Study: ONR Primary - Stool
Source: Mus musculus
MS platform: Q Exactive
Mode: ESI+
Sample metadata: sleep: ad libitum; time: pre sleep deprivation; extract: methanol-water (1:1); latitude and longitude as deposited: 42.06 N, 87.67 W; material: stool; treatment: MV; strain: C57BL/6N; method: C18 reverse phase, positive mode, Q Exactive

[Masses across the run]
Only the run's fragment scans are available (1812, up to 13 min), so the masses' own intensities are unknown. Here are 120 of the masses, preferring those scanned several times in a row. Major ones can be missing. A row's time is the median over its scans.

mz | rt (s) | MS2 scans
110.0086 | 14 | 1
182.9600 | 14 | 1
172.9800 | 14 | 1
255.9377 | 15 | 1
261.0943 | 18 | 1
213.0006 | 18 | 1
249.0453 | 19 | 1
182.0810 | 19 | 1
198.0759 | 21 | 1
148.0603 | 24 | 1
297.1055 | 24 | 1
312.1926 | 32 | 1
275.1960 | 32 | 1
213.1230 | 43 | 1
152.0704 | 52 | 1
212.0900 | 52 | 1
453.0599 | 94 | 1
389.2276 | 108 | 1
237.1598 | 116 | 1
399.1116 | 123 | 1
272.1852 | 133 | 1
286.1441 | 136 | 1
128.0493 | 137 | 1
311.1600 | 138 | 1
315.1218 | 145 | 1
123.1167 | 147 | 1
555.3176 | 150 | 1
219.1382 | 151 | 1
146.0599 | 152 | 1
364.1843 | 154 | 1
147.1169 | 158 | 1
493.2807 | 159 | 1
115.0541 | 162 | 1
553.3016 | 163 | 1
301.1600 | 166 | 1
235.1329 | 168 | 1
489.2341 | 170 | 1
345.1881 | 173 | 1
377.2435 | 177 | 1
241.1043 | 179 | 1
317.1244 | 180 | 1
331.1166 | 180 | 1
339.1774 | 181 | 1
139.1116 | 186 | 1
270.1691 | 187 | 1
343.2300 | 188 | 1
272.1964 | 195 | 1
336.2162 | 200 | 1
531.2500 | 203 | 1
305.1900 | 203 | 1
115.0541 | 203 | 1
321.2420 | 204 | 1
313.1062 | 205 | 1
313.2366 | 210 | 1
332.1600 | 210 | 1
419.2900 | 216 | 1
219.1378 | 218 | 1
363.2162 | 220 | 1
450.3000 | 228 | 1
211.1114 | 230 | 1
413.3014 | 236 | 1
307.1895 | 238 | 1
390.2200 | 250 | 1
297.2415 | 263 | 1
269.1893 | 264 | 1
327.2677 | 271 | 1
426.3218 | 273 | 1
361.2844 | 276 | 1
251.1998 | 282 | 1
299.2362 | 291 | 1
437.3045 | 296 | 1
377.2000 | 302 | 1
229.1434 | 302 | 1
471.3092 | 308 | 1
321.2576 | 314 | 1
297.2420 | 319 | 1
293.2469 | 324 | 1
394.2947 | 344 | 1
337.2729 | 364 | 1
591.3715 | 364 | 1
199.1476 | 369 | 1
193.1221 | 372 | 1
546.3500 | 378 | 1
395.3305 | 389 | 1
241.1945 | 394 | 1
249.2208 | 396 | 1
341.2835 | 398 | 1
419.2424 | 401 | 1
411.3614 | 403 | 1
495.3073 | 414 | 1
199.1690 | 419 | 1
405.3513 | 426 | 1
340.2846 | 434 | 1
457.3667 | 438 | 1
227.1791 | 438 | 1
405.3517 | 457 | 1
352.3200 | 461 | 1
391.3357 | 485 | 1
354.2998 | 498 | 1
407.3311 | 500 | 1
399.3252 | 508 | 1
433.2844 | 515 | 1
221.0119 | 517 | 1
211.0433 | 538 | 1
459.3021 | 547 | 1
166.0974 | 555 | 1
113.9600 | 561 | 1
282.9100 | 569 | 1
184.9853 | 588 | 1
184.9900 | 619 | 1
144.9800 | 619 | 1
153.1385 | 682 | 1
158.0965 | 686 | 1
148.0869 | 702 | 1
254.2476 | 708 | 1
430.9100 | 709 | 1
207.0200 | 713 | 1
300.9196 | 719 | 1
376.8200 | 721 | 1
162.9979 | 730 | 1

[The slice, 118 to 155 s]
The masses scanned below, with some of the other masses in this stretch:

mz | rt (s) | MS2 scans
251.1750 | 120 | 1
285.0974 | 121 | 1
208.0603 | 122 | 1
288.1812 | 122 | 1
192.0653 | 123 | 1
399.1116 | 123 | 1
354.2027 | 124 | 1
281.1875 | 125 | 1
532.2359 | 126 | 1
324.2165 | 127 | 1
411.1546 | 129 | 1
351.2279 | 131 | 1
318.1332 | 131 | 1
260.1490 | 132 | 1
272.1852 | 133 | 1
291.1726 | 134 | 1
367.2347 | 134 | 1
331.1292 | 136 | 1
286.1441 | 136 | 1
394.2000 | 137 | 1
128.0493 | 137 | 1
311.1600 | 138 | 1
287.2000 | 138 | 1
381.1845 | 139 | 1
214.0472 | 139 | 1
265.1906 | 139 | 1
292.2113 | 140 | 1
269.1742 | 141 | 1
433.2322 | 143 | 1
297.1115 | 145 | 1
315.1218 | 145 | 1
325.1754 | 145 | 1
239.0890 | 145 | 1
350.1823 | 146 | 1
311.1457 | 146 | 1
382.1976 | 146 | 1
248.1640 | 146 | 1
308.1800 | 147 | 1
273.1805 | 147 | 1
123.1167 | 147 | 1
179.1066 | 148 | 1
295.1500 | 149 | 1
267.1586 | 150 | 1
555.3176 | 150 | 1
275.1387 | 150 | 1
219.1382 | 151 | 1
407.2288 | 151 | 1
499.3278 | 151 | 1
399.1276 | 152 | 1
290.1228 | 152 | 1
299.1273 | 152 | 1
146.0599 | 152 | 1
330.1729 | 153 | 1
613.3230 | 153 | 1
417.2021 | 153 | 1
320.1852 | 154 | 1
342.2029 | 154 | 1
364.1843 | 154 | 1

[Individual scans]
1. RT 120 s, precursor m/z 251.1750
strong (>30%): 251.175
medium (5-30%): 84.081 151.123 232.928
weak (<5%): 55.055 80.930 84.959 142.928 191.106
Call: Ion formula C14H23N2O2+; adduct and structure open. (p = 0.98).
Fragment ions:
m/z 251.175 C14H23N2O2+ (precursor)
m/z 191.106 C12H15O2+ loss of C2H8N2
m/z 151.123 C9H15N2+ loss of C5H8O2
m/z 84.081 C5H10N+ loss of C9H13NO2
m/z 55.055 C4H7+ loss of C10H16N2O2

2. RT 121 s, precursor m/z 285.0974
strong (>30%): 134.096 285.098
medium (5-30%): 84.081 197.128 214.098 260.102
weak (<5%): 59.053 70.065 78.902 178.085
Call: Tentative formulas, best first: C14H13N4O3+ 0.81. The first would be C14H12N4O3 as [M+H]+. If C14H13N4O3+: peaks explained: 214.098 C12H12N3O+, 70.065 C4H8N+. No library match.

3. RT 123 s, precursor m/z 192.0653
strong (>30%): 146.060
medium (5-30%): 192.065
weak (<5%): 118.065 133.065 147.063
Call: Tentatively 5-hydroxyindole-3-acetic acid, O=C(O)Cc1c[nH]c2ccc(O)cc12 (C10H9NO3, [M+H]+). (p = 0.52).
Structure candidates for C10H9NO3 [M+H]+, most likely first:
5-hydroxyindole-3-acetic acid, O=C(O)Cc1c[nH]c2ccc(O)cc12, p=0.52
(2-oxo-2,3-dihydro-1H-indol-3-yl)acetic acid, O=C(O)CC1C(O)=Nc2ccccc21, p=0.04
other, p=0.44
Fragment ions:
m/z 192.065 C10H10NO3+ (precursor)
m/z 146.060 C9H8NO+ loss of CH2O2

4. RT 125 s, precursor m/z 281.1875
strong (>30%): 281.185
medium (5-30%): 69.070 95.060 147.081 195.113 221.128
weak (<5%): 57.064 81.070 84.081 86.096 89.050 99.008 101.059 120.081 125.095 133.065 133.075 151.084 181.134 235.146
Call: Neutral losses: C2H6O to 235.146. Low-mass fragments fit 99.008 C4H3O3+, 95.060 C5H7N2+, 86.096 C5H12N+, 84.081 C5H10N+, 81.070 C6H9+, 69.070 C5H9+. Commonly read as 86.096 (leucine or isoleucine immonium), 84.081 (lysine or pipecolate immonium), though other structures fit. Formula: undetermined. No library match.

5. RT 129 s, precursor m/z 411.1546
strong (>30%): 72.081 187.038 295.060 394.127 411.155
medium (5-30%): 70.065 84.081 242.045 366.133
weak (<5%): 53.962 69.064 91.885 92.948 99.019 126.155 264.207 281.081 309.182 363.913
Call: Level 4: C22H23N2O6+.
Fragment ions:
m/z 411.155 C22H23N2O6+ (precursor)
m/z 394.127 C22H20NO6+ loss of NH3
m/z 366.133 C21H20NO5+ loss of CH3NO
m/z 295.060 C17H11O5+ loss of C5H12N2O
m/z 242.045 C13H8NO4+ loss of C9H15NO2
m/z 187.038 C11H7O3+
m/z 84.081 C5H10N+
m/z 72.081 C4H10N+
m/z 70.065 C4H8N+

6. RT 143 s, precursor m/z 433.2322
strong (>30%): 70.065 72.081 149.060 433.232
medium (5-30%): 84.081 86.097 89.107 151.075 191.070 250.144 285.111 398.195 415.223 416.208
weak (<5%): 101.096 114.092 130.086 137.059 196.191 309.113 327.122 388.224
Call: Ion formula C23H33N2O6+; adduct and structure open. (p = 0.99).
Fragment ions:
m/z 433.232 C23H33N2O6+ (precursor)
m/z 416.208 C23H30NO6+ loss of NH3
m/z 415.223 C23H31N2O5+ loss of H2O
m/z 398.195 C23H28NO5+ loss of H2O + NH3
m/z 285.111 C17H17O4+ loss of C6H16N2O2
m/z 250.144 C14H20NO3+ loss of C9H13NO3
m/z 191.070 C11H11O3+
m/z 151.075 C9H11O2+
m/z 149.060 C9H9O2+
m/z 137.059 C8H9O2+
m/z 114.092 C6H12NO+
m/z 89.107 C4H13N2+
m/z 86.097 C5H12N+
m/z 84.081 C5H10N+
m/z 72.081 C4H10N+
m/z 70.065 C4H8N+

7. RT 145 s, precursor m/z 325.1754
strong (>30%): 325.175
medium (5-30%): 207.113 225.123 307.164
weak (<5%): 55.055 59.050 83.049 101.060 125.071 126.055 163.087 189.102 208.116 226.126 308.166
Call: Tentative composition C16H25N2O5+. (p = 0.80).
Fragment ions:
m/z 325.175 C16H25N2O5+ (precursor)
m/z 307.164 C16H23N2O4+ loss of H2O
m/z 225.123 C11H17N2O3+ loss of C5H8O2
m/z 207.113 C11H15N2O2+ loss of C5H10O3
m/z 189.102 C11H13N2O+ loss of C5H12O4
m/z 163.087 C9H11N2O+ loss of C7H14O4
m/z 126.055 C6H8NO2+ loss of C10H17NO3
m/z 125.071 C6H9N2O+
m/z 101.060 C5H9O2+
m/z 83.049 C5H7O+
m/z 59.050 C3H7O+
m/z 55.055 C4H7+

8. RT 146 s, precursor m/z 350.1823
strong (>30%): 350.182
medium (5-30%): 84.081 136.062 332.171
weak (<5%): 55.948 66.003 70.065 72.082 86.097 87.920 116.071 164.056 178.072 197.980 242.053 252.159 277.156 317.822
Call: Tentative formulas, best first: C16H24N5O4+ 0.65. The first would be C16H23N5O4 as [M+H]+. If C16H24N5O4+: assigned ions: 332.171 C16H22N5O3+, 252.159 C14H22NO3+, 178.072 C7H8N5O+, 164.056 C6H6N5O+, 136.062 C5H6N5+, 116.071 C5H10NO2+, 86.097 C5H12N+, 84.081 C5H10N+, 72.082 C4H10N+, 70.065 C4H8N+. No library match.

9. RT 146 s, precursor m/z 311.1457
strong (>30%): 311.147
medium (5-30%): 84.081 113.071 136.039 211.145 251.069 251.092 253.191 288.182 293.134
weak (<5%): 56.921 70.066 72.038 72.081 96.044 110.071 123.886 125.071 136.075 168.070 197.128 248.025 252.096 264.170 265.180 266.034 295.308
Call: Tentatively histidine, NC(Cc1c[nH]cn1)C(=O)O (C6H9N3O2, [2M+H]+). Another ion of the same compound would help confirm this. (p = 0.64).
Fragment ions:
m/z 311.147 C12H19N6O4+ (precursor)
m/z 197.128 C10H17N2O2+ loss of C2H2N4O2
m/z 136.075 C8H10NO+ loss of C4H9N5O3
m/z 136.039 C7H6NO2+ loss of C5H13N5O2
m/z 125.071 C6H9N2O+ loss of C6H10N4O3
m/z 113.071 C5H9N2O+ loss of C7H10N4O3
m/z 110.071 C5H8N3+
m/z 96.044 C5H6NO+
m/z 84.081 C5H10N+
m/z 72.081 C4H10N+
m/z 70.066 C4H8N+

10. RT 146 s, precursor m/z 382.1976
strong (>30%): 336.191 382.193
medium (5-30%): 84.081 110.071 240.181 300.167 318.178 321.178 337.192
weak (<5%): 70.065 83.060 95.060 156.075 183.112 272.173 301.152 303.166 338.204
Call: Low-mass fragments fit 110.071 C5H8N3+, 84.081 C5H10N+. Commonly read as 110.071 (histidine immonium), though other structures fit. Tentative formulas, best first: C18H28N3O6+ 0.15. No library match. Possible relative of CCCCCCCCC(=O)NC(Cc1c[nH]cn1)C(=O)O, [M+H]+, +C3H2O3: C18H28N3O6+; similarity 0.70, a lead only.

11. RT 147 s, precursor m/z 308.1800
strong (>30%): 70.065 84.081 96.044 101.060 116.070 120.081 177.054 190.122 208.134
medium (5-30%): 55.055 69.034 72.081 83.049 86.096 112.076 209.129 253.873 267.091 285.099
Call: Low-mass fragments fit 120.081 C8H10N+, 116.070 C5H10NO2+, 112.076 C6H10NO+, 101.060 C5H9O2+, 96.044 C5H6NO+, 86.096 C5H12N+, 84.081 C5H10N+, 83.049 C5H7O+, 72.081 C4H10N+, 70.065 C4H8N+, 69.034 C4H5O+, 55.055 C4H7+. Commonly read as 120.081 (phenylalanine immonium), 86.096 (leucine or isoleucine immonium), 84.081 (lysine or pipecolate immonium), though other structures fit. Formula: undetermined. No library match.

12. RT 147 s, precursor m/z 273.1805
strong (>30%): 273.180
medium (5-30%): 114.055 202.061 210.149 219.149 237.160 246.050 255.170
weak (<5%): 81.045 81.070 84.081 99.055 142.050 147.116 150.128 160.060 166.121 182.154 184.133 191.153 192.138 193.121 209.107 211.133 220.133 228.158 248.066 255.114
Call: Tentative composition C13H25N2O4+. A better scan would help confirm this. (p = 0.88).
Fragment ions:
m/z 273.180 C13H25N2O4+ (precursor)
m/z 255.170 C13H23N2O3+ loss of H2O
m/z 237.160 C13H21N2O2+ loss of 2 H2O
m/z 228.158 C12H22NO3+ loss of CH3NO
m/z 220.133 C13H18NO2+ loss of 2 H2O + NH3
m/z 219.149 C13H19N2O+ loss of 3 H2O
m/z 211.133 C12H19O3+ loss of CH6N2O
m/z 210.149 C12H20NO2+ loss of CH5NO2
m/z 192.138 C12H18NO+
m/z 191.153 C12H19N2+
m/z 184.133 C10H18NO2+ loss of C3H7NO2
m/z 182.154 C11H20NO+ loss of C2H5NO3
m/z 160.060 C6H10NO4+ loss of C7H15N
m/z 150.128 C10H16N+ loss of C3H9NO4
m/z 147.116 C11H15+
m/z 142.050 C6H8NO3+ loss of C7H17NO
m/z 114.055 C5H8NO2+ loss of C8H17NO2
m/z 99.055 C4H7N2O+ loss of C9H18O3
m/z 84.081 C5H10N+ loss of C8H15NO4
m/z 81.070 C6H9+ loss of C7H16N2O4
m/z 81.045 C4H5N2+ loss of C9H20O4

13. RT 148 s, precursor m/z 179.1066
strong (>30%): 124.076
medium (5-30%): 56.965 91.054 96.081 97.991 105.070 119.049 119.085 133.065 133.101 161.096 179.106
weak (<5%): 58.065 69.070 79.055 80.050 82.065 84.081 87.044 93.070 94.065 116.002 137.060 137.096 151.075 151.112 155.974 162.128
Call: Ion formula C11H15O2+; adduct and structure open.

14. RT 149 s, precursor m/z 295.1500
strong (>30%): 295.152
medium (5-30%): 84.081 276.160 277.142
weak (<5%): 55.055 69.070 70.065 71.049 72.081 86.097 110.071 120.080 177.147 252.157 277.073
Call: Low-mass fragments fit 110.071 C5H8N3+, 86.097 C5H12N+, 84.081 C5H10N+, 72.081 C4H10N+, 71.049 C4H7O+, 70.065 C4H8N+, 69.070 C5H9+, 55.055 C4H7+. Commonly read as 86.097 (leucine or isoleucine immonium), 84.081 (lysine or pipecolate immonium), 70.065 (proline immonium), though other structures fit. Tentative formulas, best first: C12H19N6O3+ 0.43. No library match.

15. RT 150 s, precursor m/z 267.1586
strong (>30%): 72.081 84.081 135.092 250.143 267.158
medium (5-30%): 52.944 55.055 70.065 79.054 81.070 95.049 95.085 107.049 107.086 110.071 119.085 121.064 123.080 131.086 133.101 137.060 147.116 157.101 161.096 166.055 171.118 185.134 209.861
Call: Low-mass fragments fit 147.116 C11H15+, 135.092 C8H11N2+, 133.101 C10H13+, 131.086 C10H11+, 121.064 C8H9O+, 119.085 C9H11+, 110.071 C5H8N3+, 107.086 C8H11+, 107.049 C7H7O+, 95.085 C7H11+, 95.049 C6H7O+, 84.081 C5H10N+, 81.070 C6H9+, 79.054 C6H7+, 72.081 C4H10N+, 70.065 C4H8N+, 55.055 C4H7+. Commonly read as 110.071 (histidine immonium), 84.081 (lysine or pipecolate immonium), 70.065 (proline immonium), though other structures fit. Formula: undetermined. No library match.

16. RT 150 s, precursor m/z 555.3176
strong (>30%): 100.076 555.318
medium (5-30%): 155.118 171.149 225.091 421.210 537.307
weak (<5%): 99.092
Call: Tentative composition C30H43N4O6+. A better scan would help confirm this. (p = 0.69).
Fragment ions:
m/z 555.318 C30H43N4O6+ (precursor)
m/z 537.307 C30H41N4O5+ loss of H2O
m/z 421.210 C20H29N4O6+ loss of C10H14
m/z 225.091 C15H13O2+
m/z 171.149 C9H19N2O+
m/z 155.118 C8H15N2O+
m/z 100.076 C5H10NO+

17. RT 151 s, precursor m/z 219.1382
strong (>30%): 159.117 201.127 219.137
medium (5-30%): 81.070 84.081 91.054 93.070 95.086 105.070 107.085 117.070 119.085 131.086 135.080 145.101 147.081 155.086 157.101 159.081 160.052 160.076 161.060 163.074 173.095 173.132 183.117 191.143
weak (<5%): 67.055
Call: Neutral losses: H2O to 201.127, 2 H2O to 183.117, CH2O2 to 173.132, C2H4O2 to 159.117. Low-mass fragments fit 173.132 C13H17+, 159.117 C12H15+, 157.101 C12H13+, 145.101 C11H13+, 135.080 C9H11O+, 131.086 C10H11+, 119.085 C9H11+, 117.070 C9H9+, 107.085 C8H11+, 105.070 C8H9+, 95.086 C7H11+, 93.070 C7H9+, 91.054 C7H7+, 84.081 C5H10N+, 81.070 C6H9+. Commonly read as 84.081 (lysine or pipecolate immonium), though other structures fit. Formula: undetermined. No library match.

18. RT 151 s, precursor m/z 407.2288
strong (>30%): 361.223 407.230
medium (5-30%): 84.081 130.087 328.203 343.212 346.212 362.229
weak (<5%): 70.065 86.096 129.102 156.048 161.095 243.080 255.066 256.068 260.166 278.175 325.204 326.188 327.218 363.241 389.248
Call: Neutral losses: CH2O2 to 361.223, CH2O2 + H2O to 343.212. Low-mass fragments fit 130.087 C6H12NO2+, 84.081 C5H10N+. Commonly read as 84.081 (lysine or pipecolate immonium), though other structures fit. Tentative formulas, best first: C20H31N4O5+ 0.14. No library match.

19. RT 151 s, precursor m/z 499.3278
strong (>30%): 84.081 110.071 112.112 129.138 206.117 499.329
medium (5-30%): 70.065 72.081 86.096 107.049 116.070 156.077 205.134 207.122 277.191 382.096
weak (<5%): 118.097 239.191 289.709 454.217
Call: Tentatively O=C(CCc1ccccc1O)NCCCNCCCCNCCCNC(=O)CCc1ccccc1O or a related isomer (C28H42N4O4, [M+H]+). (p = 0.51).
Structure candidates for C28H42N4O4 [M+H]+, most likely first:
O=C(CCc1ccccc1O)NCCCNCCCCNCCCNC(=O)CCc1ccccc1O, p=0.17
NCCCNCCCCN(CCCNC(=O)CCc1ccc(O)cc1)C(=O)CCc1ccc(O)cc1 (in silico), p=0.07
O=C(CCc1ccc(O)cc1)NCCCNCCCCNCCCNC(=O)CCc1ccc(O)cc1, p=0.04
other, p=0.72
Fragment ions:
m/z 499.329 C28H43N4O4+ (precursor)
m/z 277.191 C16H25N2O2+
m/z 206.117 C12H16NO2+
m/z 205.134 C12H17N2O+
m/z 156.077 C6H10N3O2+
m/z 129.138 C7H17N2+
m/z 118.097 C4H12N3O+
m/z 116.070 C5H10NO2+
m/z 112.112 C7H14N+
m/z 110.071 C5H8N3+
m/z 107.049 C7H7O+
m/z 86.096 C5H12N+
m/z 84.081 C5H10N+
m/z 72.081 C4H10N+
m/z 70.065 C4H8N+

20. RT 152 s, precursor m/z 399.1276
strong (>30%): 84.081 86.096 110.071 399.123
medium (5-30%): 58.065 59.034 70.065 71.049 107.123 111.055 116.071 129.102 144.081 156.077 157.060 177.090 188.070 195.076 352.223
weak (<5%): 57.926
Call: Low-mass fragments fit 157.060 C6H9N2O3+, 156.077 C6H10N3O2+, 144.081 C10H10N+, 116.071 C5H10NO2+, 111.055 C5H7N2O+, 110.071 C5H8N3+, 86.096 C5H12N+, 84.081 C5H10N+, 71.049 C4H7O+, 70.065 C4H8N+, 58.065 C3H8N+. Commonly read as 110.071 (histidine immonium), 86.096 (leucine or isoleucine immonium), 84.081 (lysine or pipecolate immonium), though other structures fit. Tentative formulas, best first: C12H24N4O9P+ 0.10. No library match.

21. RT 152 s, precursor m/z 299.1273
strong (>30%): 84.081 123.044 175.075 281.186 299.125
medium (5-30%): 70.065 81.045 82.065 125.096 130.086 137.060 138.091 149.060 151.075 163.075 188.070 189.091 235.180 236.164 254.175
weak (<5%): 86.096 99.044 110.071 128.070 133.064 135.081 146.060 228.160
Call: Low-mass fragments fit 138.091 C8H12NO+, 130.086 C6H12NO2+, 125.096 C8H13O+, 123.044 C7H7O2+, 84.081 C5H10N+, 82.065 C5H8N+, 81.045 C4H5N2+, 70.065 C4H8N+. Commonly read as 84.081 (lysine or pipecolate immonium), though other structures fit. Formula: undetermined. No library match.

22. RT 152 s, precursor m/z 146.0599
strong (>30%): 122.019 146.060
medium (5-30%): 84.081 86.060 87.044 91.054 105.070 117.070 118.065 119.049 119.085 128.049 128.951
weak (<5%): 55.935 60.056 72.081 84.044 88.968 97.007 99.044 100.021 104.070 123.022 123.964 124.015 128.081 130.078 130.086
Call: Ion formula C9H8NO+; adduct and structure open.

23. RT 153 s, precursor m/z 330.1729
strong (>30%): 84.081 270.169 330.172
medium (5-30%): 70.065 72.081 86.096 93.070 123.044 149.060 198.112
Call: Formula C16H27NO4S ([M+H]+), rings plus double bonds: 4. No structure assigned.
Fragment ions:
m/z 330.172 C16H28NO4S+ (precursor)
m/z 270.169 C14H24NO4+ loss of C2H4S
m/z 198.112 C10H16NO3+ loss of C6H12OS
m/z 149.060 C9H9O2+
m/z 123.044 C7H7O2+
m/z 93.070 C7H9+
m/z 86.096 C5H12N+
m/z 84.081 C5H10N+
m/z 72.081 C4H10N+
m/z 70.065 C4H8N+

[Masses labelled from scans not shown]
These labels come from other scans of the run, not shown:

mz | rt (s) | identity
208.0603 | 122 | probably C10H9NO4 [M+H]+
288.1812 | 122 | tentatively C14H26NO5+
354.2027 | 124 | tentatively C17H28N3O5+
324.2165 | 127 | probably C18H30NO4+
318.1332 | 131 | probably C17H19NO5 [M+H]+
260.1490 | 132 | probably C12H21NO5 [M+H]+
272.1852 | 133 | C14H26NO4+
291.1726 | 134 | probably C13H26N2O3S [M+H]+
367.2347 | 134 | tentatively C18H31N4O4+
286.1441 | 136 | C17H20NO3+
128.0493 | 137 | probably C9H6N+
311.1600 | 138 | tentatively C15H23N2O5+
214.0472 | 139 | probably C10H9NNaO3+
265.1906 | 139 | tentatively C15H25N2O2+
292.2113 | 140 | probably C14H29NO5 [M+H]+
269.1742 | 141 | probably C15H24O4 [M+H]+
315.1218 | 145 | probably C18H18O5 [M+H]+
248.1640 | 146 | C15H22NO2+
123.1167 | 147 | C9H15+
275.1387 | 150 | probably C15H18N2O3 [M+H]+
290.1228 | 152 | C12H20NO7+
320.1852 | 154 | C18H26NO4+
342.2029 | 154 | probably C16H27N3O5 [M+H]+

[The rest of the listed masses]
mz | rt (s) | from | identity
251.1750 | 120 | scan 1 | C14H23N2O2+
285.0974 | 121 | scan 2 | unknown
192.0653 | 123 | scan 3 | tentatively 5-hydroxyindole-3-acetic acid, C10H9NO3 [M+H]+
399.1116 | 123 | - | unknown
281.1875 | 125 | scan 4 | unknown
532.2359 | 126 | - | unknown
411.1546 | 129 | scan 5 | C22H23N2O6+
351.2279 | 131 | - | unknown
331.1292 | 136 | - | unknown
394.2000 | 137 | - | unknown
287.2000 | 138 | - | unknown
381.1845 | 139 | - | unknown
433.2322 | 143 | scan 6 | C23H33N2O6+
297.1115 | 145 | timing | probably [M+H-H2O]+ of the molecule that gives 315.1218 (C18H18O5)
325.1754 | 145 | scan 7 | tentatively C16H25N2O5+
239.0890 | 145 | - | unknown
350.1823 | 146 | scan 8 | unknown
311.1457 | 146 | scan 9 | tentatively histidine, C6H9N3O2 [2M+H]+
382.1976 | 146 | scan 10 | unknown
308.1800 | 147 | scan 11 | unknown
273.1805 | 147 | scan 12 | tentatively C13H25N2O4+
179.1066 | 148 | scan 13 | probably C11H15O2+
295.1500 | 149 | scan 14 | unknown
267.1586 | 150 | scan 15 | unknown
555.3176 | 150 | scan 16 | tentatively C30H43N4O6+
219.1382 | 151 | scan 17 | unknown
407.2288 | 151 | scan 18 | unknown
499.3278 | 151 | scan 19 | tentatively O=C(CCc1ccccc1O)NCCCNCCCCNCCCNC(=O)CCc1ccccc1O or an isomer, C28H42N4O4 [M+H]+
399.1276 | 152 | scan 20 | unknown
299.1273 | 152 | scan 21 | unknown
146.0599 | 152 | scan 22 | probably C9H8NO+
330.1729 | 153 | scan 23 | probably C16H27NO4S [M+H]+
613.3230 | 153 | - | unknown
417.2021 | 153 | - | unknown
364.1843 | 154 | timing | probably [M+Na]+ of the molecule that gives 342.2029 (C16H27N3O5)

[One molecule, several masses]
- At 145 s, 2 masses probably come from one molecule, C18H18O5: 315.1218 [M+H]+ and 297.1115 [M+H-H2O]+.
- At 154 s, 2 masses probably come from one molecule, C16H27N3O5: 342.2029 [M+H]+ and 364.1843 [M+Na]+.